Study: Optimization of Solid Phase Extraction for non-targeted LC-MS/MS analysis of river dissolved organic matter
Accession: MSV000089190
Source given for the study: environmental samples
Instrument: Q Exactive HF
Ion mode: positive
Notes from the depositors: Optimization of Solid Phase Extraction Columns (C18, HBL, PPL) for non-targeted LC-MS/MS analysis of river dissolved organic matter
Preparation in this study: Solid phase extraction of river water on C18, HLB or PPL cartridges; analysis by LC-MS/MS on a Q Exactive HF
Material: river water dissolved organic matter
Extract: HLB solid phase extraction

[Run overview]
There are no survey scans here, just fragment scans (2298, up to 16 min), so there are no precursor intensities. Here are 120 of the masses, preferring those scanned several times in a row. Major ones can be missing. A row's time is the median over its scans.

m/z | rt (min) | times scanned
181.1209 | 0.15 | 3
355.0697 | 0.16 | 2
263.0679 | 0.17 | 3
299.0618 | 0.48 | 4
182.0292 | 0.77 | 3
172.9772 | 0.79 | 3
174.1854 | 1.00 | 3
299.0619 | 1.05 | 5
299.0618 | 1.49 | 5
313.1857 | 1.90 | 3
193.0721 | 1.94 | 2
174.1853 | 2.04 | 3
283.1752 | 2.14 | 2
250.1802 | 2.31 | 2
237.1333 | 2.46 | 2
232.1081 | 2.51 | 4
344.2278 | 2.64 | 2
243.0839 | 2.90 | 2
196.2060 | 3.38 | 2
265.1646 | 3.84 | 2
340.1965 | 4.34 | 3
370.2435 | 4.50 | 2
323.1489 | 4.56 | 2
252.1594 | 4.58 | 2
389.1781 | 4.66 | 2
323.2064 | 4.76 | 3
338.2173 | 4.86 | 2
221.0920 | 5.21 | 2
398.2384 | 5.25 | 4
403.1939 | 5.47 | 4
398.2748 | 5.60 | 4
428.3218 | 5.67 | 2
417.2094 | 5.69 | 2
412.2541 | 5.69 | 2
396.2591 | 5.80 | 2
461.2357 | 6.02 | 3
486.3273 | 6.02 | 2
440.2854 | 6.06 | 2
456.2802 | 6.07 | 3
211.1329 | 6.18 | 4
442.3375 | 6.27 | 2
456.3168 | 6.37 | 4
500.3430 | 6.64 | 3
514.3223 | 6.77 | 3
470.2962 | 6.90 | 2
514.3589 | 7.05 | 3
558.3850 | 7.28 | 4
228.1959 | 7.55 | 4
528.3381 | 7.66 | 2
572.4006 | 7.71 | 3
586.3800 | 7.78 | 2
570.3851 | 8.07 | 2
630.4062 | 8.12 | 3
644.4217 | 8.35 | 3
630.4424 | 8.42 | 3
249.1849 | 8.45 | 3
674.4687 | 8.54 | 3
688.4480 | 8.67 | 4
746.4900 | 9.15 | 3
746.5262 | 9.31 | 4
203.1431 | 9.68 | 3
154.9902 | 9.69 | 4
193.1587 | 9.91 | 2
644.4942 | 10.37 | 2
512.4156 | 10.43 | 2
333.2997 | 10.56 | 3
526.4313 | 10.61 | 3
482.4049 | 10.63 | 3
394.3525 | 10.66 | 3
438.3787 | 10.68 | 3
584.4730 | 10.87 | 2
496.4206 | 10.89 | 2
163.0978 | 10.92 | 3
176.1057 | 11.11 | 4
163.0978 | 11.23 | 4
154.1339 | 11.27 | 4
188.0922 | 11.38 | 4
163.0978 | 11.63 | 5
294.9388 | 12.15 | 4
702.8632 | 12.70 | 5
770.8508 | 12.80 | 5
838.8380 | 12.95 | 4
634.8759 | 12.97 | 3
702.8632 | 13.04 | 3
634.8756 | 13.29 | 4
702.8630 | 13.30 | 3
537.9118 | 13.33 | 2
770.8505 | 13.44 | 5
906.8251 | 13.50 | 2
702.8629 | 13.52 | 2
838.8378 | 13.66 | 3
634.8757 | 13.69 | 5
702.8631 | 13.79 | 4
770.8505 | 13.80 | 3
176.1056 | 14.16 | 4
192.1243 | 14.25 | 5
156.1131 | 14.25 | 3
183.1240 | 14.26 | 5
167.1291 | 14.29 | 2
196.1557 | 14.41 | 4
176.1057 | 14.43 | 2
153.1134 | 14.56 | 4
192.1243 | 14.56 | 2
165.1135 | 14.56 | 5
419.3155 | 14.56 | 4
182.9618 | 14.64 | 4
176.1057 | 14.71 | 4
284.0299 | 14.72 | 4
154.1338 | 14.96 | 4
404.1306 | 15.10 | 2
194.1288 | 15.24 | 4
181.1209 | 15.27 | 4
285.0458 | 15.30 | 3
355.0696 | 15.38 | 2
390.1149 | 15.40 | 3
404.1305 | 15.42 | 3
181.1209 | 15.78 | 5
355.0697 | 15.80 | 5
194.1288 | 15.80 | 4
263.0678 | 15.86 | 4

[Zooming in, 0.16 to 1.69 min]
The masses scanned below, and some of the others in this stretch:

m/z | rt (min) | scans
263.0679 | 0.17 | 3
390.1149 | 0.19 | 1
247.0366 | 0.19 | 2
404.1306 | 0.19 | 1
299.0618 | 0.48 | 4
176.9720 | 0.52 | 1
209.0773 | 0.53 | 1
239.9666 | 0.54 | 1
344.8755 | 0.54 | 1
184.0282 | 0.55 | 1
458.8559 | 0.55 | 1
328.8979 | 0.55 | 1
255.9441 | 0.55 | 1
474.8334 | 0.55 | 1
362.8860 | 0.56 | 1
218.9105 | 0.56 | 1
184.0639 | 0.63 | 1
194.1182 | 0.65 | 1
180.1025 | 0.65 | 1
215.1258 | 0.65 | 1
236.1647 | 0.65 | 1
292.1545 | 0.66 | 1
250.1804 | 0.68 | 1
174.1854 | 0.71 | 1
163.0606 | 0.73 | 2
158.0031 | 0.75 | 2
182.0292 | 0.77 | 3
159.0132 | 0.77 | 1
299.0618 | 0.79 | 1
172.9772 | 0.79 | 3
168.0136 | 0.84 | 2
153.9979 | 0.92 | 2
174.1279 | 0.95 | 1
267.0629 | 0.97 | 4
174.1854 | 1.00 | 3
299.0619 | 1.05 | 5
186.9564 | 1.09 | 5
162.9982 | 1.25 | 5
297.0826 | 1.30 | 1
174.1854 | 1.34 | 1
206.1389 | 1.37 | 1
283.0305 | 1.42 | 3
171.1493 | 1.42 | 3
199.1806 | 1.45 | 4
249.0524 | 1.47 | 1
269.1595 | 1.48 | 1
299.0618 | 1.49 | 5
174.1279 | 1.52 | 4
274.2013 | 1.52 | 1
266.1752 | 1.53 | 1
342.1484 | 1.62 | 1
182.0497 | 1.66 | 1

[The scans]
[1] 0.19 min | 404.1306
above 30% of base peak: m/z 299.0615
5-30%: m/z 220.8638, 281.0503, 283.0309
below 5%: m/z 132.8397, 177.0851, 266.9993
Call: Likely siloxane background ion.

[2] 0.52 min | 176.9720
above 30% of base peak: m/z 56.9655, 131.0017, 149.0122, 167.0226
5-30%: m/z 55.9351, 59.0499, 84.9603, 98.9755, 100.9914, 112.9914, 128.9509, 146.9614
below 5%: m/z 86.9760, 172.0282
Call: Likely inorganic or metal-containing ion. This scan alone may not settle the call.

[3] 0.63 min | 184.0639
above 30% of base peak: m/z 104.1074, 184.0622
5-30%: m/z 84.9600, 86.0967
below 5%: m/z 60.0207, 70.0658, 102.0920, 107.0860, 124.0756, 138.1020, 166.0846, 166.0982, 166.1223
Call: [M+H]+ of C5H13NO4S, probably choline sulfate, C[N+](C)(C)CCOS(=O)(=O)[O-]. Likely class: Organic sulfuric acids and derivatives.
Ranked candidates for C5H13NO4S [M+H]+:
choline sulfate, C[N+](C)(C)CCOS(=O)(=O)[O-]: 0.79
something else: 0.21
Peak formulas, by exact mass:
m/z 184.0622 precursor
m/z 104.1074 C5H14NO+ choline
m/z 102.0920 C5H12NO+ (H2O3S lost)
m/z 86.0967 C5H12N+ (H2O4S lost)

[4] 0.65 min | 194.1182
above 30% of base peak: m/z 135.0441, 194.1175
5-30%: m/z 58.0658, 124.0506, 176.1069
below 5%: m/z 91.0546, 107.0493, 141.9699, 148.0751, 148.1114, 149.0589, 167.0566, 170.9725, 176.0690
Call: C11H16NO2+; most likely C11H16NO2 as [M]+. No structure assigned.
Ranked candidates for C11H16NO2 [M]+:
(4-carboxyphenyl)methyl-trimethylazanium, C[N+](C)(C)Cc1ccc(C(=O)O)cc1: 0.53
(3-carboxyphenyl)methyl-trimethylazanium, C[N+](C)(C)Cc1cccc(C(=O)O)c1: 0.06
something else: 0.41
Peak formulas, by exact mass:
m/z 194.1175 precursor
m/z 176.1069 C11H14NO+ (H2O lost)
m/z 148.1114 C10H14N+ (CH2O2 lost)
m/z 148.0751 C9H10NO+ (C2H6O lost)
m/z 135.0441 C8H7O2+ (C3H9N lost)
m/z 107.0493 C7H7O+ (C4H9NO lost)
m/z 58.0658 C3H8N+

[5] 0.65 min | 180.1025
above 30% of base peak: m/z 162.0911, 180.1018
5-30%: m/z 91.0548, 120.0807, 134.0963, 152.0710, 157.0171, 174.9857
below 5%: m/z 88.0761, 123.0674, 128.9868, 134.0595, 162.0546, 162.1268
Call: C10H14NO2+; most likely C10H13NO2 as [M+H]+. No structure assigned. This scan alone may not settle the call.
Ranked candidates for C10H13NO2 [M+H]+:
2-(benzylamino)propanoic acid, CC(NCc1ccccc1)C(=O)O: 0.24
something else: 0.76
Peak formulas, by exact mass:
m/z 180.1018 precursor
m/z 162.0911 C10H12NO+ (H2O lost)
m/z 152.0710 C8H10NO2+ (C2H4 lost)
m/z 134.0963 C9H12N+ (CH2O2 lost)
m/z 134.0595 C8H8NO+ (C2H6O lost)
m/z 120.0807 C8H10N+ (C2H4O2 lost)
m/z 91.0548 C7H7+ (C3H7NO2 lost)
m/z 88.0761 C4H10NO+ (C6H4O lost)

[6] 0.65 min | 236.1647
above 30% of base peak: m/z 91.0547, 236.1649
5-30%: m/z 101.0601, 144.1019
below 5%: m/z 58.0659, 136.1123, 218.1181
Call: C14H22NO2+; most likely C14H22NO2 as [M]+. No structure assigned.
Ranked candidates for C14H22NO2 [M]+:
C[N+](C)(CCCCC(=O)O)Cc1ccccc1 (in silico): 0.17
something else: 0.83
Peak formulas, by exact mass:
m/z 236.1649 precursor
m/z 144.1019 C7H14NO2+ (C7H8 lost)
m/z 101.0601 C5H9O2+
m/z 91.0547 C7H7+
m/z 58.0659 C3H8N+

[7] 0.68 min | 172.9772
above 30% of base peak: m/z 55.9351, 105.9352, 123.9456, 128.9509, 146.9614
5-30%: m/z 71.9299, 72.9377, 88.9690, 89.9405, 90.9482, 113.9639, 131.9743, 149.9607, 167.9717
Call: Likely inorganic or metal-containing ion.

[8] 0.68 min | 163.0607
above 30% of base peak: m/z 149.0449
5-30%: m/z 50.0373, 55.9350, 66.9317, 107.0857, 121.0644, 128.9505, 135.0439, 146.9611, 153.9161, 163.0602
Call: Likely siloxane background ion.

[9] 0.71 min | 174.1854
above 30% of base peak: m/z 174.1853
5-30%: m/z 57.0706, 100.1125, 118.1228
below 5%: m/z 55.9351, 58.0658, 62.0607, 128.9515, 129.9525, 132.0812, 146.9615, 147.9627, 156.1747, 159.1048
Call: C10H24NO+; most likely C10H23NO as [M+H]+. No structure assigned. Likely class: Organonitrogen compounds. This scan alone may not settle the call.
Peak formulas, by exact mass:
m/z 174.1853 precursor
m/z 156.1747 C10H22N+ (H2O lost)
m/z 118.1228 C6H16NO+ (C4H8 lost)
m/z 100.1125 C6H14N+ (C4H10O lost)
m/z 62.0607 C2H8NO+
m/z 58.0658 C3H8N+
m/z 57.0706 C4H9+

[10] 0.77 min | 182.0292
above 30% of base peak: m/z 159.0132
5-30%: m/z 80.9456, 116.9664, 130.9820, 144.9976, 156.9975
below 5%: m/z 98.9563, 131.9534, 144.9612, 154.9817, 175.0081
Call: Likely inorganic or metal-containing ion. This scan alone may not settle the call.

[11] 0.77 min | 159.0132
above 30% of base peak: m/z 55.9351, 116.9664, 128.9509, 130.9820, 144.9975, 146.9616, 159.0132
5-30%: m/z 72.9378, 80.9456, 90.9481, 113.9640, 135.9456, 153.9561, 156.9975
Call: Likely inorganic or metal-containing ion.

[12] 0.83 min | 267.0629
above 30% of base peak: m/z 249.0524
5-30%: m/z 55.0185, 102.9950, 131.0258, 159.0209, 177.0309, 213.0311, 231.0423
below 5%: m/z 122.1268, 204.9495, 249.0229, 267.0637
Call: [M+H]+ of C9H15O7P; best candidate, uncertain: 3-[bis(2-carboxyethyl)phosphoryl]propanoic acid, O=C(O)CCP(=O)(CCC(=O)O)CCC(=O)O. Likely class: Carboxylic acids and derivatives.
Ranked candidates for C9H15O7P [M+H]+:
3-[bis(2-carboxyethyl)phosphoryl]propanoic acid, O=C(O)CCP(=O)(CCC(=O)O)CCC(=O)O: 0.55
something else: 0.45
Peak formulas, by exact mass:
m/z 267.0637 precursor
m/z 249.0524 C9H14O6P+ (H2O lost)
m/z 231.0423 C9H12O5P+ (2 H2O lost)
m/z 213.0311 C9H10O4P+ (3 H2O lost)
m/z 177.0309 C6H10O4P+ (C3H6O3 lost)
m/z 159.0209 C6H8O3P+
m/z 55.0185 C3H3O+

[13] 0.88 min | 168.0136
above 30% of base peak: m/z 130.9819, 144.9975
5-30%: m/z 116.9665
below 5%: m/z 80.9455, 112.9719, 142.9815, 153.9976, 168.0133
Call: Likely inorganic or metal-containing ion. This scan alone may not settle the call.

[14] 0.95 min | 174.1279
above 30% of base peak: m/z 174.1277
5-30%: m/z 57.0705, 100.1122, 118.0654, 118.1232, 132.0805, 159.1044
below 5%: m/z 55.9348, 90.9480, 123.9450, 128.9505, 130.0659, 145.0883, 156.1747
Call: Composition C12H16N+; not identified further. This scan alone may not settle the call.

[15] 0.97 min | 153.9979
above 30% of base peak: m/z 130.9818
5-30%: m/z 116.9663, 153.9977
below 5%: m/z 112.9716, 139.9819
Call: Likely inorganic or metal-containing ion.

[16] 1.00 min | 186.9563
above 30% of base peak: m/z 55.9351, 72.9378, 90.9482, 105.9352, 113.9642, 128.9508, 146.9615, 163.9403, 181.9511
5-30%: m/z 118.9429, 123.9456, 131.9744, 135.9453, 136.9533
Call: Likely inorganic or metal-containing ion.

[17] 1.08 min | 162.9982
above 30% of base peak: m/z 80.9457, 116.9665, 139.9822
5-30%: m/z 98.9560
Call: Likely inorganic or metal-containing ion.

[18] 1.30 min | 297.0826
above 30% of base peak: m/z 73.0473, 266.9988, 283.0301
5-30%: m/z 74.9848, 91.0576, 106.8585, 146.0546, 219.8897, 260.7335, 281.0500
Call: Reads as iron adduct ion (FeC10H25O4S+).

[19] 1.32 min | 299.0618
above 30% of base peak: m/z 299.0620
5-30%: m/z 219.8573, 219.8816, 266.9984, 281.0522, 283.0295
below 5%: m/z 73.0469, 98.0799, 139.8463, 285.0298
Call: Likely metal adduct ion.

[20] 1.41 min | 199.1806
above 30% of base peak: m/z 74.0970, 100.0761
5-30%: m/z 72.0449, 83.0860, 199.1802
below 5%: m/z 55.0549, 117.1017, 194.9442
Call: C11H23N2O+; most likely C11H22N2O as [M+H]+. No structure assigned. Likely class: Organic carbonic acids and derivatives.
Ranked candidates for C11H22N2O [M+H]+:
3-cyclohexyl-1,1-diethylurea, CCN(CC)C(=O)NC1CCCCC1: 0.20
something else: 0.80
Peak formulas, by exact mass:
m/z 199.1802 precursor
m/z 100.0761 C5H10NO+ (C6H13N lost)
m/z 83.0860 C6H11+
m/z 74.0970 C4H12N+
m/z 72.0449 C3H6NO+

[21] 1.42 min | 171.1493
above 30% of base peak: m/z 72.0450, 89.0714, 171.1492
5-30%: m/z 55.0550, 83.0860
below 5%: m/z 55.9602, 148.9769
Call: C9H19N2O+; most likely C9H18N2O as [M+H]+. No structure assigned.
Ranked candidates for C9H18N2O [M+H]+:
3-Cyclohexyl-1,1-dimethylurea, CN(C)C(=O)NC1CCCCC1: 0.24
something else: 0.76
Peak formulas, by exact mass:
m/z 171.1492 precursor
m/z 89.0714 C3H9N2O+ (C6H10 lost)
m/z 83.0860 C6H11+ (C3H8N2O lost)
m/z 72.0450 C3H6NO+ (C6H13N lost)
m/z 55.0550 C4H7+

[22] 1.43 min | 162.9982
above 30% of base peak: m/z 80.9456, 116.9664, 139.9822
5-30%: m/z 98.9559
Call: Likely inorganic or metal-containing ion.

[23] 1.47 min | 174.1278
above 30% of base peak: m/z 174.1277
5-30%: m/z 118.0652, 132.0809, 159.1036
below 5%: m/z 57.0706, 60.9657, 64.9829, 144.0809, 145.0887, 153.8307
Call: [M+H]+ of C12H15N; probably 2,2,4-Trimethyl-1,2-dihydroquinoline, CC1=CC(C)(C)Nc2ccccc21 or a near isomer.
Ranked candidates for C12H15N [M+H]+:
2,2,4-Trimethyl-1,2-dihydroquinoline, CC1=CC(C)(C)Nc2ccccc21: 0.45
something else: 0.55
Peak formulas, by exact mass:
m/z 174.1277 precursor
m/z 159.1036 C11H13N+•
m/z 145.0887 C10H11N+•
m/z 144.0809 C10H10N+ (C2H6 lost)
m/z 132.0809 C9H10N+ (C3H6 lost)
m/z 118.0652 C8H8N+ (C4H8 lost)
m/z 57.0706 C4H9+

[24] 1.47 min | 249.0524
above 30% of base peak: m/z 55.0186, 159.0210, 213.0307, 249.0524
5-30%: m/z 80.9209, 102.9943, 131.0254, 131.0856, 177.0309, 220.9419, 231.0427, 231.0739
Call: Tentative composition C9H14O6P+.
Peak formulas, by exact mass:
m/z 249.0524 precursor
m/z 231.0427 C9H12O5P+ (H2O lost)
m/z 213.0307 C9H10O4P+ (2 H2O lost)
m/z 177.0309 C6H10O4P+ (C3H4O2 lost)
m/z 159.0210 C6H8O3P+ (C3H6O3 lost)
m/z 55.0186 C3H3O+

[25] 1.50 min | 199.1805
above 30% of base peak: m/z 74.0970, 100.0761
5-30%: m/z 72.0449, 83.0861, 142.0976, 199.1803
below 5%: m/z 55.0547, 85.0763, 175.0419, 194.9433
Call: C11H23N2O+; most likely C11H22N2O as [M+H]+. No structure assigned. Likely class: Organic carbonic acids and derivatives.
Ranked candidates for C11H22N2O [M+H]+:
3-cyclohexyl-1,1-diethylurea, CCN(CC)C(=O)NC1CCCCC1: 0.20
something else: 0.80
Peak formulas, by exact mass:
m/z 199.1803 precursor
m/z 100.0761 C5H10NO+ (C6H13N lost)
m/z 83.0861 C6H11+
m/z 74.0970 C4H12N+
m/z 72.0449 C3H6NO+

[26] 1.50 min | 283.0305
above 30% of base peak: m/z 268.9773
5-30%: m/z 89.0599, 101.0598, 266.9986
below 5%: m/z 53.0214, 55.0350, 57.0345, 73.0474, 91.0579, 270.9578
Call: Likely inorganic or metal-containing ion.

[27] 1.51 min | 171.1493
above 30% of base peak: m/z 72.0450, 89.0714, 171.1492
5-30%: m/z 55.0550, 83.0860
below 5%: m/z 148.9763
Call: C9H19N2O+; most likely C9H18N2O as [M+H]+. No structure assigned.
Ranked candidates for C9H18N2O [M+H]+:
3-Cyclohexyl-1,1-dimethylurea, CN(C)C(=O)NC1CCCCC1: 0.24
something else: 0.76
Peak formulas, by exact mass:
m/z 171.1492 precursor
m/z 89.0714 C3H9N2O+ (C6H10 lost)
m/z 83.0860 C6H11+ (C3H8N2O lost)
m/z 72.0450 C3H6NO+ (C6H13N lost)
m/z 55.0550 C4H7+

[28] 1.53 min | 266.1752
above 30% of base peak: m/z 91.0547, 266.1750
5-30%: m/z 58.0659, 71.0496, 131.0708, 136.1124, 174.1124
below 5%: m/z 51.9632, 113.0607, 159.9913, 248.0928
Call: Composition C15H24NO3+; not identified further.
Ranked candidates for C15H24NO3 [M]+:
C[N+](C)(CCCC(O)CC(=O)O)Cc1ccccc1 (in silico): 0.17
something else: 0.83
Peak formulas, by exact mass:
m/z 266.1750 precursor
m/z 174.1124 C8H16NO3+ (C7H8 lost)
m/z 136.1124 C9H14N+
m/z 131.0708 C6H11O3+
m/z 113.0607 C6H9O2+
m/z 91.0547 C7H7+
m/z 71.0496 C4H7O+
m/z 58.0659 C3H8N+

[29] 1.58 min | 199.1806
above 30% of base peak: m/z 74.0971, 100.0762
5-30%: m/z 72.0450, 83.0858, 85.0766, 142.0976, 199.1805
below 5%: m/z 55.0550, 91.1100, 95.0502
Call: C11H23N2O+; most likely C11H22N2O as [M+H]+. No structure assigned. Likely class: Organic carbonic acids and derivatives.
Ranked candidates for C11H22N2O [M+H]+:
3-cyclohexyl-1,1-diethylurea, CCN(CC)C(=O)NC1CCCCC1: 0.20
something else: 0.80
Peak formulas, by exact mass:
m/z 199.1805 precursor
m/z 100.0762 C5H10NO+ (C6H13N lost)
m/z 85.0766 C4H9N2+
m/z 83.0858 C6H11+
m/z 74.0971 C4H12N+
m/z 72.0450 C3H6NO+

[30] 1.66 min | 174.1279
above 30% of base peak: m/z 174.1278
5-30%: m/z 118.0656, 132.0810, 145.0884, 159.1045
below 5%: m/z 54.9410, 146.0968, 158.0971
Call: Neutral formula C12H15N ([M+H]+); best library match 2,2,4-Trimethyl-1,2-dihydroquinoline, SMILES CC1=CC(C)(C)Nc2ccccc21. Compound class: Quinolines and derivatives.
Peak formulas, by exact mass:
m/z 174.1278 precursor
m/z 159.1045 C11H13N+•
m/z 158.0971 C11H12N+ (CH4 lost)
m/z 145.0884 C10H11N+•
m/z 132.0810 C9H10N+ (C3H6 lost)
m/z 118.0656 C8H8N+ (C4H8 lost)

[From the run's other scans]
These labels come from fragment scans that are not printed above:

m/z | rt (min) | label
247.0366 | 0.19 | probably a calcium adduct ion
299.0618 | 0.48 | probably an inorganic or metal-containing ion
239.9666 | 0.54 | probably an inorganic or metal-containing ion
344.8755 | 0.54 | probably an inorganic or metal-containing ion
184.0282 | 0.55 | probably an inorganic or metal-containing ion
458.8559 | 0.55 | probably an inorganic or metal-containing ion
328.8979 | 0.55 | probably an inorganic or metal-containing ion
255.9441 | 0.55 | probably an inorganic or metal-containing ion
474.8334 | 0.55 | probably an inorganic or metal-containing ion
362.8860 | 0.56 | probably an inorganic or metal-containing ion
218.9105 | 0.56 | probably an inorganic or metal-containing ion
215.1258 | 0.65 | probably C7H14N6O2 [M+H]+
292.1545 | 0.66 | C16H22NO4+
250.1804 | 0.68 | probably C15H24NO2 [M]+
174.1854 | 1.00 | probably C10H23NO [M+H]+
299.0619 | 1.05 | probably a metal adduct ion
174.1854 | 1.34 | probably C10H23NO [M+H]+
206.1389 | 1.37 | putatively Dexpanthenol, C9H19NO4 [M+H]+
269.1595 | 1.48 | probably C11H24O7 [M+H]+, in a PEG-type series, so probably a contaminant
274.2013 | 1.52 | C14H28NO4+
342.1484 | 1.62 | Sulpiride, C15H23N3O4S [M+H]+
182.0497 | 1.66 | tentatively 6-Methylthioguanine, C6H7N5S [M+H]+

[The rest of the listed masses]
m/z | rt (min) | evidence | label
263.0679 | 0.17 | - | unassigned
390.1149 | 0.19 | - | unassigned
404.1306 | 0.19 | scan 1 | probably a siloxane background ion
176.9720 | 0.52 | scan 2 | probably an inorganic or metal-containing ion
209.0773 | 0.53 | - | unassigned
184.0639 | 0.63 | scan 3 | likely choline sulfate, C5H13NO4S [M+H]+
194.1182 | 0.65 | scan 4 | probably C11H16NO2 [M]+
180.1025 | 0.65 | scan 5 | probably C10H13NO2 [M+H]+
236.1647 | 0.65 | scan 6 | probably C14H22NO2 [M]+
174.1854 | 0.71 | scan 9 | probably C10H23NO [M+H]+
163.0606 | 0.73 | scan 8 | probably a siloxane background ion
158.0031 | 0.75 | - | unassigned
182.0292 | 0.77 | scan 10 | probably an inorganic or metal-containing ion
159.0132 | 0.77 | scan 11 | probably an inorganic or metal-containing ion
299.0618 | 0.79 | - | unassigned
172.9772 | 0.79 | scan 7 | probably an inorganic or metal-containing ion
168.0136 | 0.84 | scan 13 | probably an inorganic or metal-containing ion
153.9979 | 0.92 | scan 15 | probably an inorganic or metal-containing ion
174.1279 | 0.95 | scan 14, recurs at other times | probably C12H16N+ (perhaps background, or a peak's tail)
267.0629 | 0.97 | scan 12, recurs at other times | tentatively 3-[bis(2-carboxyethyl)phosphoryl]propanoic acid, C9H15O7P [M+H]+ (perhaps background, or a peak's tail)
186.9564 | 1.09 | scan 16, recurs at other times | probably an inorganic or metal-containing ion (perhaps background, or a peak's tail)
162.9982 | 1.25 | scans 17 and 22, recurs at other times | probably an inorganic or metal-containing ion (perhaps background, or a peak's tail)
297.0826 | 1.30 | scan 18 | probably an iron adduct ion
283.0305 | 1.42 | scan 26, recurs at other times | probably an inorganic or metal-containing ion (perhaps background, or a peak's tail)
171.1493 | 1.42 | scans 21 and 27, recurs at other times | probably C9H18N2O [M+H]+ (perhaps background, or a peak's tail)
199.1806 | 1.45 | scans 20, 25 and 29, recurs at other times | probably C11H22N2O [M+H]+ (perhaps background, or a peak's tail)
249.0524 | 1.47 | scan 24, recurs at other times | tentatively C9H14O6P+ (perhaps background, or a peak's tail)
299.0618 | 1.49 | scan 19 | probably a metal adduct ion
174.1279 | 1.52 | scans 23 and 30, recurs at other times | likely 2,2,4-Trimethyl-1,2-dihydroquinoline or an isomer, C12H15N [M+H]+, usually a lab contaminant (perhaps background, or a peak's tail)
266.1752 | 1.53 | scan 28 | C15H24NO3+